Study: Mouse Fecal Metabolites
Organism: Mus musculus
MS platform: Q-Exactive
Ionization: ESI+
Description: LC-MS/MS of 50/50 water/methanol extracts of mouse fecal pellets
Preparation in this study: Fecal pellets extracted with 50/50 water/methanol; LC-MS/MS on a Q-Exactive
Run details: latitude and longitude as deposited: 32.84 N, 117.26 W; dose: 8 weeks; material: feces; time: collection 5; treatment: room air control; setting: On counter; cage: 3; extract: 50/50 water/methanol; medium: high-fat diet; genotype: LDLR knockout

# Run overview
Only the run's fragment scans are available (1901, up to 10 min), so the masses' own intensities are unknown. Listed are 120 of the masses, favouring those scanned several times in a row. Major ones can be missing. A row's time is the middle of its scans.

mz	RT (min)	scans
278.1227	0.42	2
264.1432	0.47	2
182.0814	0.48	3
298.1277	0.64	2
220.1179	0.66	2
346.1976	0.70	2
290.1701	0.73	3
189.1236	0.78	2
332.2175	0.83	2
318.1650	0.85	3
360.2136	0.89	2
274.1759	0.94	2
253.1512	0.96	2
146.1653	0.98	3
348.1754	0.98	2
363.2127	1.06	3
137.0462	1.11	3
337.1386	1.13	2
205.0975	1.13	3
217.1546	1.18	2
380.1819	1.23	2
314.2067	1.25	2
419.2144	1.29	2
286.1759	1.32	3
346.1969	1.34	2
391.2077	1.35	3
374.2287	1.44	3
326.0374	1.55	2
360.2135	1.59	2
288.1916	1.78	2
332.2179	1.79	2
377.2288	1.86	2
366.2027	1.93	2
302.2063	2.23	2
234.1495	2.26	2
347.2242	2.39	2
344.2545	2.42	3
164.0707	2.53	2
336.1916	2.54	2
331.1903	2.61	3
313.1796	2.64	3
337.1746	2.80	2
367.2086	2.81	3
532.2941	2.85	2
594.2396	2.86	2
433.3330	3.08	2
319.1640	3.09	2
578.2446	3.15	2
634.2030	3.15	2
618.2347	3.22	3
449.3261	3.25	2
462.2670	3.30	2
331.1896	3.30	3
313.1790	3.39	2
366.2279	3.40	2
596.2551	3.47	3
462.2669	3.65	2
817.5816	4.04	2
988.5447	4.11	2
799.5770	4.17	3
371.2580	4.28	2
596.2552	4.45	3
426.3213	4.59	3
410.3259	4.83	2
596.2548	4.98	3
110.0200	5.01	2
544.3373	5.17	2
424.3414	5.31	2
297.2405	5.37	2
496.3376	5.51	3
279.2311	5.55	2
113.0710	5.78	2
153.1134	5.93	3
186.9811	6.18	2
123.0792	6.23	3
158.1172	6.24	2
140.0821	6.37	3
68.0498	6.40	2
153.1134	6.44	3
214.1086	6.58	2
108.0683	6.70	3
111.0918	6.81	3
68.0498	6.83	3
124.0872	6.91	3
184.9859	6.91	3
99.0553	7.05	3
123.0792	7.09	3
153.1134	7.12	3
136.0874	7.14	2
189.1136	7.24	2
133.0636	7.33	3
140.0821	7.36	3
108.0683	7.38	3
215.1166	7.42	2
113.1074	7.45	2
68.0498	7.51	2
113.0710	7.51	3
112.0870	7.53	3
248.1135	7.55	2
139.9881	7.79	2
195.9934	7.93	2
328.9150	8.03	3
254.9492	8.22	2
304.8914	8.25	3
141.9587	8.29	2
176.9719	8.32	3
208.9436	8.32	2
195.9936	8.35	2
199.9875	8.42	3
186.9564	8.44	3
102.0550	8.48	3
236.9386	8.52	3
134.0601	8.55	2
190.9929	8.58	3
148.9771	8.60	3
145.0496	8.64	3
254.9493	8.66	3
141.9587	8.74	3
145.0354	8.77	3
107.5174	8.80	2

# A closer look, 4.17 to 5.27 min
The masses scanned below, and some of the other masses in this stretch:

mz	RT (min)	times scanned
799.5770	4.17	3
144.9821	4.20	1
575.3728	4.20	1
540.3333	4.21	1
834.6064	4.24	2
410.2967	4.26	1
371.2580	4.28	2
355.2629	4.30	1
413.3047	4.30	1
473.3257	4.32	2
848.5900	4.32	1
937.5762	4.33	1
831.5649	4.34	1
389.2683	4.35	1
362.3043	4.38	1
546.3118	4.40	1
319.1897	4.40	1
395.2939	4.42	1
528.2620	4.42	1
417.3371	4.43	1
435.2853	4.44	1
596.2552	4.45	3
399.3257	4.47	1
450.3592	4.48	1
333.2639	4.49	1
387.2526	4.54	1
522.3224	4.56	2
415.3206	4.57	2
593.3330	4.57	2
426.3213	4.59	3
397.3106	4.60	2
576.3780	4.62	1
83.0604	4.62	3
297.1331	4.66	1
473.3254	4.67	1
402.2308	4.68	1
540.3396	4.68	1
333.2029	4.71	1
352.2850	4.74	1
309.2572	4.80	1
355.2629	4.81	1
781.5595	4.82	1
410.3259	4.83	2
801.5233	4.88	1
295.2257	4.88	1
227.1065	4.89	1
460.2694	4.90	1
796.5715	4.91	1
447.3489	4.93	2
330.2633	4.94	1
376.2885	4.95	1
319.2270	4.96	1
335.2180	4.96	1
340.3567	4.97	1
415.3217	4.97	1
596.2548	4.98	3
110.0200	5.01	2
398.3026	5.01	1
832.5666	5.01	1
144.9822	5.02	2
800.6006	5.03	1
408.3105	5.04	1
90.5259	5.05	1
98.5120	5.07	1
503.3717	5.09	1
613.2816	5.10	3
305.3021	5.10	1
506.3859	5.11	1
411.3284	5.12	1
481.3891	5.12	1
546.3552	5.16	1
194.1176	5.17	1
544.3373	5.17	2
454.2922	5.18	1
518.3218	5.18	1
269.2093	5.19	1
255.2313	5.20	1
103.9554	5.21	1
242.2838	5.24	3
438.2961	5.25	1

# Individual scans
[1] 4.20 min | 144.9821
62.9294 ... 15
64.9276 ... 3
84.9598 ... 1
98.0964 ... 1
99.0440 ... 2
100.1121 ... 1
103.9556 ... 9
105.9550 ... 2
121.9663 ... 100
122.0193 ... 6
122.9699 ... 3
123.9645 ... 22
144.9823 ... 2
Likely inorganic or metal-containing ion.

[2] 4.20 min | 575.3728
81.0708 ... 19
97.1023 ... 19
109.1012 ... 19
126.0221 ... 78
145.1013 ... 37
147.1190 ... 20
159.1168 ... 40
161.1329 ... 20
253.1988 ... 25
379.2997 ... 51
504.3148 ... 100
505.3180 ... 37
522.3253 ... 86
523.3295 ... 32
[M+NH4]+ of C29H51NO7S; a weak lead is CC(CCCC(C)C1CCC2C3C(O)CC4CC(O)CCC4(C)C3CC(O)C12C)C(=O)NCCS(=O)(=O)O or something close to it. Class: Steroids and steroid derivatives.
Candidates for C29H51NO7S [M+NH4]+, with the chance of each:
  CC(CCCC(C)C1CCC2C3C(O)CC4CC(O)CCC4(C)C3CC(O)C12C)C(=O)NCCS(=O)(=O)O: 27%
  CC(CCCC(C)C1CCC2C3C(O)CC4CC(O)CC(O)C4(C)C3CCC12C)C(=O)NCCS(=O)(=O)O: 3%
  something else: 70%
Fragment ions:
  522.3253 C29H48NO5S+ (loss of 2 H2O + NH3)
  504.3148 C29H46NO4S+
  253.1988 C16H29S+
  161.1329 C12H17+
  159.1168 C12H15+
  145.1013 C11H13+
  126.0221 C2H8NO3S+
  109.1012 C8H13+
  97.1023 C7H13+
  81.0708 C6H9+

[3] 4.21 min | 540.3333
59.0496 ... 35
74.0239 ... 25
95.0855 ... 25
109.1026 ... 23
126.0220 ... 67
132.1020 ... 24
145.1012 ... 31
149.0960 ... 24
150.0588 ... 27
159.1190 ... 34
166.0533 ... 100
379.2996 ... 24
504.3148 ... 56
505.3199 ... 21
Best ion formula, uncertain: C29H50NO6S+.
Fragment ions:
  504.3148 C29H46NO4S+ (loss of 2 H2O)
  379.2996 C27H39O+
  166.0533 C5H12NO3S+
  150.0588 C5H12NO2S+
  149.0960 C10H13O+
  145.1012 C11H13+
  132.1020 C6H14NO2+
  126.0220 C2H8NO3S+
  95.0855 C7H11+
  74.0239 C2H4NO2+
  59.0496 C3H7O+

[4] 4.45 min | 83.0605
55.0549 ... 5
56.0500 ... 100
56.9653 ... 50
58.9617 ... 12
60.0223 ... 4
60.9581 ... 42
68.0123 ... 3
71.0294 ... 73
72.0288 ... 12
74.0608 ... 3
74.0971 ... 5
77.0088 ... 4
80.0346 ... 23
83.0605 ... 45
Ion formula C4H7N2+; adduct and structure open. A better scan would help confirm this. Some main peaks are unassigned, so the spectrum may be mixed.

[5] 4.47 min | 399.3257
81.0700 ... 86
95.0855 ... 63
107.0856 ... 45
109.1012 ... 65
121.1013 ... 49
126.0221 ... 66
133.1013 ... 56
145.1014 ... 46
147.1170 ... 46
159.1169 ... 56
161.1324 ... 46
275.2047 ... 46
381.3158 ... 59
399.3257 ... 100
Ion formula C27H43O2+; adduct and structure open. A better scan would help confirm this.
Candidates, with the chance of each:
  CC(C=O)CCCC(C)C1CCC2C3=CCC4CC(=O)CCC4(C)C3CCC21C as [M+H]+: 14%
  24-keto-25dehydrocholesterol, C=C(C)C(=O)CCC(C)C1CCC2C3CC=C4CC(O)CCC4(C)C3CCC12C as [M+H]+: 7%
  CC(C(=O)CCC(C)C)=C1CCC2C3CC=C4CC(O)CCC4(C)C3CCC12C as [M+H]+: 7%
  CC(=O)CCCC=C(C)C1CCC2C3CC=C4CC(O)CCC4(C)C3CCC12C as [M+H]+: 6%
  Secalciferol, C=C1CCC(O)CC1=CC=C1CCCC2(C)C1CCC2C(C)CCC(O)C(C)(C)O as [M+H-H2O]+: 3%
  something else: 63%
Fragment ions:
  399.3257 precursor
  381.3158 C27H41O+ (loss of H2O)
  161.1324 C12H17+
  159.1169 C12H15+
  147.1170 C11H15+
  145.1014 C11H13+
  133.1013 C10H13+
  121.1013 C9H13+
  109.1012 C8H13+
  107.0856 C8H11+
  95.0855 C7H11+
  81.0700 C6H9+

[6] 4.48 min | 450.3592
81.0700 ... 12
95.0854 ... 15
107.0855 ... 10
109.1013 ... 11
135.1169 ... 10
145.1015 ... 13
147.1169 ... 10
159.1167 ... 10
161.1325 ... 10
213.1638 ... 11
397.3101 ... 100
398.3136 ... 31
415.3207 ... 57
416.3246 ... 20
C27H48NO4+; most likely C27H44O4 as [M+NH4]+. No structure assigned.
Candidates for C27H44O4 [M+NH4]+, with the chance of each:
  3beta,7alpha-Dihydroxy-5-cholestenoate, CC(CCCC(C)C1CCC2C3C(O)C=C4CC(O)CCC4(C)C3CCC12C)C(=O)O: 17%
  CC(CCCC(C)C1CCC2C3=CCC4CC(O)CCC4(C)C3CC(O)C21C)C(=O)O (in silico): 3%
  something else: 80%
Fragment ions:
  415.3207 C27H43O3+ (loss of H2O + NH3)
  397.3101 C27H41O2+ (loss of 2 H2O + NH3)
  213.1638 C16H21+
  161.1325 C12H17+
  159.1167 C12H15+
  147.1169 C11H15+
  145.1015 C11H13+
  135.1169 C10H15+
  109.1013 C8H13+
  107.0855 C8H11+
  95.0854 C7H11+
  81.0700 C6H9+

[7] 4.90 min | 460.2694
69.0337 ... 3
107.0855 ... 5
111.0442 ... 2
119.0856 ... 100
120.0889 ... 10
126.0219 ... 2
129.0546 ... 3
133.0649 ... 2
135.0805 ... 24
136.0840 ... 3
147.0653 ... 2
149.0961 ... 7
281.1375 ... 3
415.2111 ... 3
By mass alone: 119.0856 C9H11+. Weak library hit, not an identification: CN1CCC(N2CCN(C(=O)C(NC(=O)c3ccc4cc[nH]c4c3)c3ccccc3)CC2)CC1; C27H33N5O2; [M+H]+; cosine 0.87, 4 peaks.

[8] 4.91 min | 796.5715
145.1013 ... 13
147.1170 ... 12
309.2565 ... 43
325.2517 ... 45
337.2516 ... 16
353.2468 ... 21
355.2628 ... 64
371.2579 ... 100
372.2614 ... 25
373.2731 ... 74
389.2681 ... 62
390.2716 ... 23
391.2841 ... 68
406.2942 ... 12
Best ion formula, uncertain: C48H78NO8+.
Candidates for C48H74O8 [M+NH4]+, with the chance of each:
  CC(CCC(=O)O)C1CCC2C3CCC4CC(OC(=O)CCC(C)C5CCC6C7C(O)CC8CC(O)CCC8(C)C7CC(=O)C56C)CCC4(C)C3CC(=O)C12C (in silico): 13%
  something else: 87%
Fragment ions:
  406.2942 C24H40NO4+
  391.2841 C24H39O4+
  389.2681 C24H37O4+
  373.2731 C24H37O3+
  371.2579 C24H35O3+
  355.2628 C24H35O2+
  353.2468 C24H33O2+
  337.2516 C24H33O+
  325.2517 C23H33O+
  309.2565 C23H33+
  147.1170 C11H15+
  145.1013 C11H13+

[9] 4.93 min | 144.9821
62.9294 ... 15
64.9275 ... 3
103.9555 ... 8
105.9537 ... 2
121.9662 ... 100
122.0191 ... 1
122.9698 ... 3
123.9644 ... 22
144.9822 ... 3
Likely inorganic or metal-containing ion.

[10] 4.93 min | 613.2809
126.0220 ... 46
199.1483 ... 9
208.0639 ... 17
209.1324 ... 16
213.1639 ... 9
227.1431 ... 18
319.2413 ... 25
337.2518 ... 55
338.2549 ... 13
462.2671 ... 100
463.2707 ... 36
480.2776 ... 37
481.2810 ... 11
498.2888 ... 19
[M+NH4]+ of C26H45NO10S2; a weak lead is 3-Sulfocholyltaurine, CC(CCC(=O)NCCS(=O)(=O)O)C1CCC2C3C(O)CC4CC(OS(=O)(=O)O)CCC4(C)C3CC(O)C12C or something close to it.
Candidates for C26H45NO10S2 [M+NH4]+, with the chance of each:
  3-Sulfocholyltaurine, CC(CCC(=O)NCCS(=O)(=O)O)C1CCC2C3C(O)CC4CC(OS(=O)(=O)O)CCC4(C)C3CC(O)C12C: 28%
  CC(CCC(=O)NCCS(=O)(=O)O)C1CCC2C3C(OS(=O)(=O)O)CC4CC(O)CCC4(C)C3CC(O)C12C: 14%
  CC(CCC(=O)NCCS(=O)(=O)O)C1CCC2C3C(O)CC4CC(O)CCC4(C)C3CC(OS(=O)(=O)O)C12C (in silico): 3%
  something else: 55%
Fragment ions:
  498.2888 C23H48NO6S2+
  480.2776 C22H42NO10+
  462.2671 C22H40NO9+
  227.1431 C16H19O+
  213.1639 C16H21+
  208.0639 C7H14NO4S+
  199.1483 C15H19+
  126.0220 C2H8NO3S+

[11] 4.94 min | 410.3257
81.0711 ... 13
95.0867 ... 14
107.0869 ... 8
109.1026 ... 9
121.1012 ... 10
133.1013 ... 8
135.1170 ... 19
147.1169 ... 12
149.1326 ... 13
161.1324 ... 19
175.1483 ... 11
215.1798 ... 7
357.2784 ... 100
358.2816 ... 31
Likely Deoxycholic acid, CC(CCC(=O)O)C1CCC2C3CCC4CC(O)CCC4(C)C3CC(O)C12C or a close isomer (C24H40O4, [M+NH4]+).
Candidates for C24H40O4 [M+NH4]+, with the chance of each:
  Deoxycholic acid, CC(CCC(=O)O)C1CCC2C3CCC4CC(O)CCC4(C)C3CC(O)C12C: 40%
  Hyodeoxycholic acid, CC(CCC(=O)O)C1CCC2C3CC(O)C4CC(O)CCC4(C)C3CCC12C: 8%
  ChenoDeoxyCholic acid, CC(CCC(=O)O)C1CCC2C3C(O)CC4CC(O)CCC4(C)C3CCC12C: 8%
  CC(CCC(=O)O)C1CCC2C3CCC4CC(O)CCC4(C)C3C(O)CC12C: 4%
  11beta,12beta-Dihydroxy-5beta-cholan-24-oic Acid, CC(CCC(=O)O)C1CCC2C3CCC4CCCCC4(C)C3C(O)C(O)C12C: 4%
  something else: 36%
Fragment ions:
  357.2784 C24H37O2+ (loss of 2 H2O + NH3)
  215.1798 C16H23+
  175.1483 C13H19+
  161.1324 C12H17+
  149.1326 C11H17+
  147.1169 C11H15+
  135.1170 C10H15+
  133.1013 C10H13+
  121.1012 C9H13+
  95.0867 C7H11+
  81.0711 C6H9+

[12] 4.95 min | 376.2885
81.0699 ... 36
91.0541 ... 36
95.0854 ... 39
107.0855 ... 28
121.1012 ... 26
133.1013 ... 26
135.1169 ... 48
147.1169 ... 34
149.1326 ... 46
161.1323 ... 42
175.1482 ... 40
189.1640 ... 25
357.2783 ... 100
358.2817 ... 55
By mass alone: 161.1323 C12H17+, 149.1326 C11H17+, 147.1169 C11H15+, 135.1169 C10H15+, 133.1013 C10H13+, 121.1012 C9H13+, 107.0855 C8H11+, 95.0854 C7H11+, 91.0541 C7H7+, 81.0699 C6H9+.

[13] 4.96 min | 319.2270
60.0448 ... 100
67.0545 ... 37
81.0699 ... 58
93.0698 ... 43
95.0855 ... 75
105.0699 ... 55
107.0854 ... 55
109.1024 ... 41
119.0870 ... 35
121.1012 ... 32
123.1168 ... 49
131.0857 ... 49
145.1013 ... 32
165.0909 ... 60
Ion formula C20H31O3+; adduct and structure open.
Candidates for C20H30O3 [M+H]+, with the chance of each:
  Steviol, C=C1CC23CCC4C(C)(C(=O)O)CCCC4(C)C2CCC1(O)C3: 30%
  Pseudolaric acid D, CC1(CO)CCCC2(C)C1CCC13C=C(C(=O)O)C(CCC12)C3: 4%
  CC1(C)CCCC2(C)C1CCC13C4OCC1C(CCC23)C(=O)O4: 3%
  something else: 63%
Fragment ions:
  165.0909 C10H13O2+
  145.1013 C11H13+
  131.0857 C10H11+
  123.1168 C9H15+
  121.1012 C9H13+
  107.0854 C8H11+
  105.0699 C8H9+
  95.0855 C7H11+
  93.0698 C7H9+
  81.0699 C6H9+
  67.0545 C5H7+

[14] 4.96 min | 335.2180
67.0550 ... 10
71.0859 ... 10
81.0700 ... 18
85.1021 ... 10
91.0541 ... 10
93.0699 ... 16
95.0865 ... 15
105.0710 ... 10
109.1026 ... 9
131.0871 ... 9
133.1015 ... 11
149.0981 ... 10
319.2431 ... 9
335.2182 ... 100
Best ion formula, uncertain: C18H32NaO4+. A better scan would help confirm this.

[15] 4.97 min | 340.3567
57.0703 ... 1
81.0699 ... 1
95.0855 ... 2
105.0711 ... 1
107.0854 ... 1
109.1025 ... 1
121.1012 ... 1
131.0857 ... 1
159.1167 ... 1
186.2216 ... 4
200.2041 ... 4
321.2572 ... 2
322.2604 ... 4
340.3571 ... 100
Ion formula C22H46NO+; adduct and structure open.

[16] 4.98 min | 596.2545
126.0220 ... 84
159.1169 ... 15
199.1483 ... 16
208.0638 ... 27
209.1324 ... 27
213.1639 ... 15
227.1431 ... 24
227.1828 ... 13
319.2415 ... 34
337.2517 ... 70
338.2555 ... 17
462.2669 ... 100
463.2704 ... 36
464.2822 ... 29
[M+H]+ of C26H45NO10S2; a weak lead is 3-Sulfocholyltaurine, CC(CCC(=O)NCCS(=O)(=O)O)C1CCC2C3C(O)CC4CC(OS(=O)(=O)O)CCC4(C)C3CC(O)C12C or something close to it. Class: Steroids and steroid derivatives.
Candidates for C26H45NO10S2 [M+H]+, with the chance of each:
  3-Sulfocholyltaurine, CC(CCC(=O)NCCS(=O)(=O)O)C1CCC2C3C(O)CC4CC(OS(=O)(=O)O)CCC4(C)C3CC(O)C12C: 40%
  CC(CCC(=O)NCCS(=O)(=O)O)C1CCC2C3C(OS(=O)(=O)O)CC4CC(O)CCC4(C)C3CC(O)C12C: 13%
  CC(CCC(=O)NCCS(=O)(=O)O)C1CCC2C3C(OS(=O)(=O)O)C(O)C4CC(O)CCC4(C)C3CCC12C: 6%
  something else: 41%
Fragment ions:
  464.2822 C22H42NO9+
  462.2669 C22H40NO9+
  337.2517 C24H33O+
  319.2415 C24H31+
  227.1828 C14H27S+
  227.1431 C16H19O+
  213.1639 C16H21+
  209.1324 C16H17+
  208.0638 C7H14NO4S+
  199.1483 C15H19+
  159.1169 C12H15+
  126.0220 C2H8NO3S+

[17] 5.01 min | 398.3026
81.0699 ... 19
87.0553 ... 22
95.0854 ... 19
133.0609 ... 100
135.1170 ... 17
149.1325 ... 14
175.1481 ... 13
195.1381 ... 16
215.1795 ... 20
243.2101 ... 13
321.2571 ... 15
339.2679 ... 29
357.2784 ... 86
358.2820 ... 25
Best ion formula, uncertain: C26H40NO2+.
Candidates for C26H43NO4 [M+H-2H2O]+, with the chance of each:
  CC(=O)NC1CC2CC(O)CCC2(C)C2CCC3(C)C(C(C)CCC(=O)O)CCC3C12: 10%
  CC(=O)NC1CCC2(C)C(C1)CC(O)C1C2CCC2(C)C(C(C)CCC(=O)O)CCC12 (in silico): 7%
  something else: 83%
Fragment ions:
  357.2784 C24H37O2+ (loss of C2H3N)
  339.2679 C24H35O+ (loss of C2H5NO)
  321.2571 C24H33+ (loss of C2H7NO2)
  243.2101 C18H27+
  215.1795 C16H23+
  195.1381 C12H19O2+
  175.1481 C13H19+
  149.1325 C11H17+
  135.1170 C10H15+
  95.0854 C7H11+
  81.0699 C6H9+

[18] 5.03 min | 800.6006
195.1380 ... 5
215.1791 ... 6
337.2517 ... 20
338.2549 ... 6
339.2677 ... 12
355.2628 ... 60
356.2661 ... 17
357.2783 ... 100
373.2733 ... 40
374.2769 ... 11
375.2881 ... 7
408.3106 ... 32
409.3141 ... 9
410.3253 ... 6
Best ion formula, uncertain: C48H82NO8+. This ion alone may not settle the call.
Fragment ions:
  410.3253 C24H44NO4+
  408.3106 C24H42NO4+
  375.2881 C24H39O3+
  373.2733 C24H37O3+
  357.2783 C24H37O2+
  355.2628 C24H35O2+
  339.2677 C24H35O+
  337.2517 C24H33O+
  215.1791 C16H23+
  195.1380 C12H19O2+

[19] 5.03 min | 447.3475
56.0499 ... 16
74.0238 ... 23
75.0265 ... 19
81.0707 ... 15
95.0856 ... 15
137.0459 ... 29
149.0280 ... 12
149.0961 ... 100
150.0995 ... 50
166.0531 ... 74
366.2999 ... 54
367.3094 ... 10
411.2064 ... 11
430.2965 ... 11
Ion formula C28H47O4+; adduct and structure open. A better scan would help confirm this. Some main peaks are unassigned, so the spectrum may be mixed.

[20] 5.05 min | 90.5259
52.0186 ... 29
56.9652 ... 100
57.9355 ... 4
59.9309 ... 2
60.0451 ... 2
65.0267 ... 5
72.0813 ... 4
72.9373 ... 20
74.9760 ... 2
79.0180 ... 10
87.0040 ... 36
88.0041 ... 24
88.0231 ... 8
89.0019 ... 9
Not annotated.

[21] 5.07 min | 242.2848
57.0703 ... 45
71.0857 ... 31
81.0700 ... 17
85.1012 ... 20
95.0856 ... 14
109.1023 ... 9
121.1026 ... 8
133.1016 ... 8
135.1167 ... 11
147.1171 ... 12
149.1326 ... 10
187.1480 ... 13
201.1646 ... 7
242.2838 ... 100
Ion formula C16H36N+; adduct and structure open. A better scan would help confirm this.

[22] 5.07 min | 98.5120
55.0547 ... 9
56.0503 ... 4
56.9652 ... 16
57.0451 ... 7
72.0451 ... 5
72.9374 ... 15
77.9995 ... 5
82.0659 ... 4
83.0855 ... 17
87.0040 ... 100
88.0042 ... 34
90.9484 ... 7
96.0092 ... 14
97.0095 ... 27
No annotation.

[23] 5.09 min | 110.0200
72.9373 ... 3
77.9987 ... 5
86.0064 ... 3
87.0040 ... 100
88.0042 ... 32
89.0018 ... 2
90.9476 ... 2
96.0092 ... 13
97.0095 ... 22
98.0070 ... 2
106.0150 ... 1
Likely inorganic or metal-containing ion. A better scan would help confirm this.

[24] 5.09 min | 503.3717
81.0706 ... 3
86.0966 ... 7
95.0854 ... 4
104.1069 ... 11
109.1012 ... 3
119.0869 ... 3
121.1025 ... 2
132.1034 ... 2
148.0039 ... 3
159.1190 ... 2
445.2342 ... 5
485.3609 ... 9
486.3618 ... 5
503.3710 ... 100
Precursor loses H2O to 485.3609. By mass alone: 109.1012 C8H13+, 104.1069 C5H14NO+, 95.0854 C7H11+, 86.0966 C5H12N+, 81.0706 C6H9+.

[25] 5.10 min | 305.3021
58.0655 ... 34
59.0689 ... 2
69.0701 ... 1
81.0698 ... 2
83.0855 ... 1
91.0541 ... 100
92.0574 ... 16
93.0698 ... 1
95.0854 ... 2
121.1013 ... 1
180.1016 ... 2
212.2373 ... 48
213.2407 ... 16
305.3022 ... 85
Likely Benzododecinium, CCCCCCCCCCCC[N+](C)(C)Cc1ccccc1 or a close isomer (C21H38N, [M]+). What was isolated is the M+1 isotope of that ion.

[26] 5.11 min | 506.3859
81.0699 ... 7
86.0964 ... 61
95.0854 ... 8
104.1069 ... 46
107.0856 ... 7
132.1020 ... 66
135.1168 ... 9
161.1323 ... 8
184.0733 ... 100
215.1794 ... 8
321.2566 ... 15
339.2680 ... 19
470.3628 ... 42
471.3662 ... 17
Precursor loses 2 H2O to 470.3628. By mass alone: 161.1323 C12H17+, 135.1168 C10H15+, 107.0856 C8H11+, 104.1069 C5H14NO+, 95.0854 C7H11+, 86.0964 C5H12N+, 81.0699 C6H9+.

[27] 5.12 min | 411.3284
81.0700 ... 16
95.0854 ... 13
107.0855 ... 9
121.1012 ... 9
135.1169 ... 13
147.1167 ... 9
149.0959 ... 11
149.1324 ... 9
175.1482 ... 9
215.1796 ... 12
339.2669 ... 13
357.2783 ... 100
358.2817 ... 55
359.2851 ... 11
C24H44NO4+; most likely C24H40O4 as [M+NH4]+. No structure assigned. Class: Steroids and steroid derivatives. What was isolated is the M+1 isotope of that ion.

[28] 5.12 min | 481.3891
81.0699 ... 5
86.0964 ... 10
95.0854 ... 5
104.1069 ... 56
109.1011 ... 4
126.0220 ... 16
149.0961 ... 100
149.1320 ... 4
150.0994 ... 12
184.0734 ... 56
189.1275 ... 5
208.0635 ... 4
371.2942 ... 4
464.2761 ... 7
By mass alone: 104.1069 C5H14NO+, 95.0854 C7H11+, 86.0964 C5H12N+, 81.0699 C6H9+.

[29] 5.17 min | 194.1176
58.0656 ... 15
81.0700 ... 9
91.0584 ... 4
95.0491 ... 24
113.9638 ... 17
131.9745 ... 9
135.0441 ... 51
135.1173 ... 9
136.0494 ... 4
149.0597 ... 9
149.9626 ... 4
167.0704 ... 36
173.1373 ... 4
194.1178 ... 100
C11H16NO2+; most likely C11H15NO2 as [M+H]+. No structure assigned.
Fragment ions:
  194.1178 precursor
  149.0597 C9H9O2+ (loss of C2H7N)
  135.1173 C10H15+ (loss of CHNO2)
  135.0441 C8H7O2+ (loss of C3H9N)
  95.0491 C6H7O+ (loss of C5H9NO)
  81.0700 C6H9+
  58.0656 C3H8N+

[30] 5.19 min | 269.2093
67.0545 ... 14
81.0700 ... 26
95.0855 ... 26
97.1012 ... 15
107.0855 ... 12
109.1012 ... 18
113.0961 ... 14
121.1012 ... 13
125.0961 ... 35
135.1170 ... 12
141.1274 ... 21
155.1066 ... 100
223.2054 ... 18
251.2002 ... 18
A weak lead: FA 16:2;O, C16H28O3, [M+H]+.
Fragment ions:
  251.2002 C16H27O2+ (loss of H2O)
  223.2054 C15H27O+ (loss of CH2O2)
  155.1066 C9H15O2+
  141.1274 C9H17O+
  135.1170 C10H15+
  125.0961 C8H13O+
  121.1012 C9H13+
  113.0961 C7H13O+
  109.1012 C8H13+
  107.0855 C8H11+
  97.1012 C7H13+
  95.0855 C7H11+
  81.0700 C6H9+
  67.0545 C5H7+

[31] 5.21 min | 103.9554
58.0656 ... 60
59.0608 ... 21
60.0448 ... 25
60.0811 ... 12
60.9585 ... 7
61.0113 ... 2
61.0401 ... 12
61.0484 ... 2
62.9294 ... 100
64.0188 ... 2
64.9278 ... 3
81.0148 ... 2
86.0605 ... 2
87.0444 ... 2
No confident match or formula.

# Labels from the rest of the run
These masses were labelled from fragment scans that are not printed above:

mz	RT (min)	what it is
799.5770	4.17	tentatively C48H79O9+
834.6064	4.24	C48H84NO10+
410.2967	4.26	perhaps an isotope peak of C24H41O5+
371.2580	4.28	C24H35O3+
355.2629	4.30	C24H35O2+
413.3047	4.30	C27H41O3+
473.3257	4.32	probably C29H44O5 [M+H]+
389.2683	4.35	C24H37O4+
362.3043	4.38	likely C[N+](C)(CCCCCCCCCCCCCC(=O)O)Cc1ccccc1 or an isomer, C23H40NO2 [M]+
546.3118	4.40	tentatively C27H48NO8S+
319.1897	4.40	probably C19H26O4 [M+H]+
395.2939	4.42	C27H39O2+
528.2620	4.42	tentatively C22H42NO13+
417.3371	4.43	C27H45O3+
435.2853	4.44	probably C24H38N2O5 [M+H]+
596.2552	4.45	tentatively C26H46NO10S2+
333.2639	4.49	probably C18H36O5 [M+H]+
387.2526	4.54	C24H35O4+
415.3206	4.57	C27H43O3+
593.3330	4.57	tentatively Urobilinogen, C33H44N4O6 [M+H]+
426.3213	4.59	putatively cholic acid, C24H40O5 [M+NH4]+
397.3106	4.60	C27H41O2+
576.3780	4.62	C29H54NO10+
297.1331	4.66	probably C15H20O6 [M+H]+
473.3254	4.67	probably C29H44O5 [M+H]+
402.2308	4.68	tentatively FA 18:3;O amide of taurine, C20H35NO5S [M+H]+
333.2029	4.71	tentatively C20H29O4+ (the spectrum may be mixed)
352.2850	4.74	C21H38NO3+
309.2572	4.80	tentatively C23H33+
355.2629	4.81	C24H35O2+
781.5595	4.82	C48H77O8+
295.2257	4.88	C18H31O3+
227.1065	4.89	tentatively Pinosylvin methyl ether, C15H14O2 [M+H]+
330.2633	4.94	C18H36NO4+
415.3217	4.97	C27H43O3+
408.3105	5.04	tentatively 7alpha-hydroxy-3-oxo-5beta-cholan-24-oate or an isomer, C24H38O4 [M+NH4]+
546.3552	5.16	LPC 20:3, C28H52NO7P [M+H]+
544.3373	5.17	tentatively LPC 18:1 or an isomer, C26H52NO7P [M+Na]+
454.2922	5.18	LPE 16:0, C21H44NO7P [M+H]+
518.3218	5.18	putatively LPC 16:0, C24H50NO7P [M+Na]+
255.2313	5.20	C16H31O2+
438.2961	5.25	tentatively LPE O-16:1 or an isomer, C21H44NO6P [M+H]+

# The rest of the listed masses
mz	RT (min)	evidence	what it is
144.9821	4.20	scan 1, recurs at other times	probably an inorganic or metal-containing ion (perhaps background, or a peak's tail)
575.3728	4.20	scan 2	tentatively CC(CCCC(C)C1CCC2C3C(O)CC4CC(O)CCC4(C)C3CC(O)C12C)C(=O)NCCS(=O)(=O)O or an isomer, C29H51NO7S [M+NH4]+
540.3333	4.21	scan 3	tentatively C29H50NO6S+
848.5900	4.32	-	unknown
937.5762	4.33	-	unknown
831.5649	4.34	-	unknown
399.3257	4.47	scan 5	probably C27H43O2+
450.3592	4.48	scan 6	probably C27H44O4 [M+NH4]+
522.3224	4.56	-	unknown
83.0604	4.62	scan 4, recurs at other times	probably C4H7N2+ (the spectrum may be mixed) (perhaps background, or a peak's tail)
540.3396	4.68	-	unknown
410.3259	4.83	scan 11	likely Deoxycholic acid or an isomer, C24H40O4 [M+NH4]+
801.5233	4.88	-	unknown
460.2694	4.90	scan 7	unknown
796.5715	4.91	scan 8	tentatively C48H78NO8+
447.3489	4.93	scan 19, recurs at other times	probably C28H47O4+ (the spectrum may be mixed) (perhaps background, or a peak's tail)
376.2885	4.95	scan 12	unknown
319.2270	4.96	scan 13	C20H31O3+
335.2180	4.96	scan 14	tentatively C18H32NaO4+
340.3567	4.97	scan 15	probably C22H46NO+
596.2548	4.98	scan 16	tentatively 3-Sulfocholyltaurine or an isomer, C26H45NO10S2 [M+H]+
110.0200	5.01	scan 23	probably an inorganic or metal-containing ion
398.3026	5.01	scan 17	tentatively C26H40NO2+
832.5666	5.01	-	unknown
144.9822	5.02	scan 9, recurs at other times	probably an inorganic or metal-containing ion (perhaps background, or a peak's tail)
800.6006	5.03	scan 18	tentatively C48H82NO8+
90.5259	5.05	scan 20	unknown
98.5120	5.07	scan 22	unknown
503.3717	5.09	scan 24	unknown
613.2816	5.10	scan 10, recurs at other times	tentatively 3-Sulfocholyltaurine or an isomer, C26H45NO10S2 [M+NH4]+ (perhaps background, or a peak's tail)
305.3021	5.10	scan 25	perhaps an isotope peak of C21H38N+
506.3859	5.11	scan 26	unknown
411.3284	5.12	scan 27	perhaps an isotope peak of C24H44NO4+
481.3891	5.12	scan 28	unknown
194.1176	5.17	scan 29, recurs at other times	probably C11H15NO2 [M+H]+ (perhaps background, or a peak's tail)
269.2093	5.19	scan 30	tentatively FA 16:2;O, C16H28O3 [M+H]+
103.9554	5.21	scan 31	unknown
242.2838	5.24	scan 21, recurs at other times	probably C16H36N+ (perhaps background, or a peak's tail)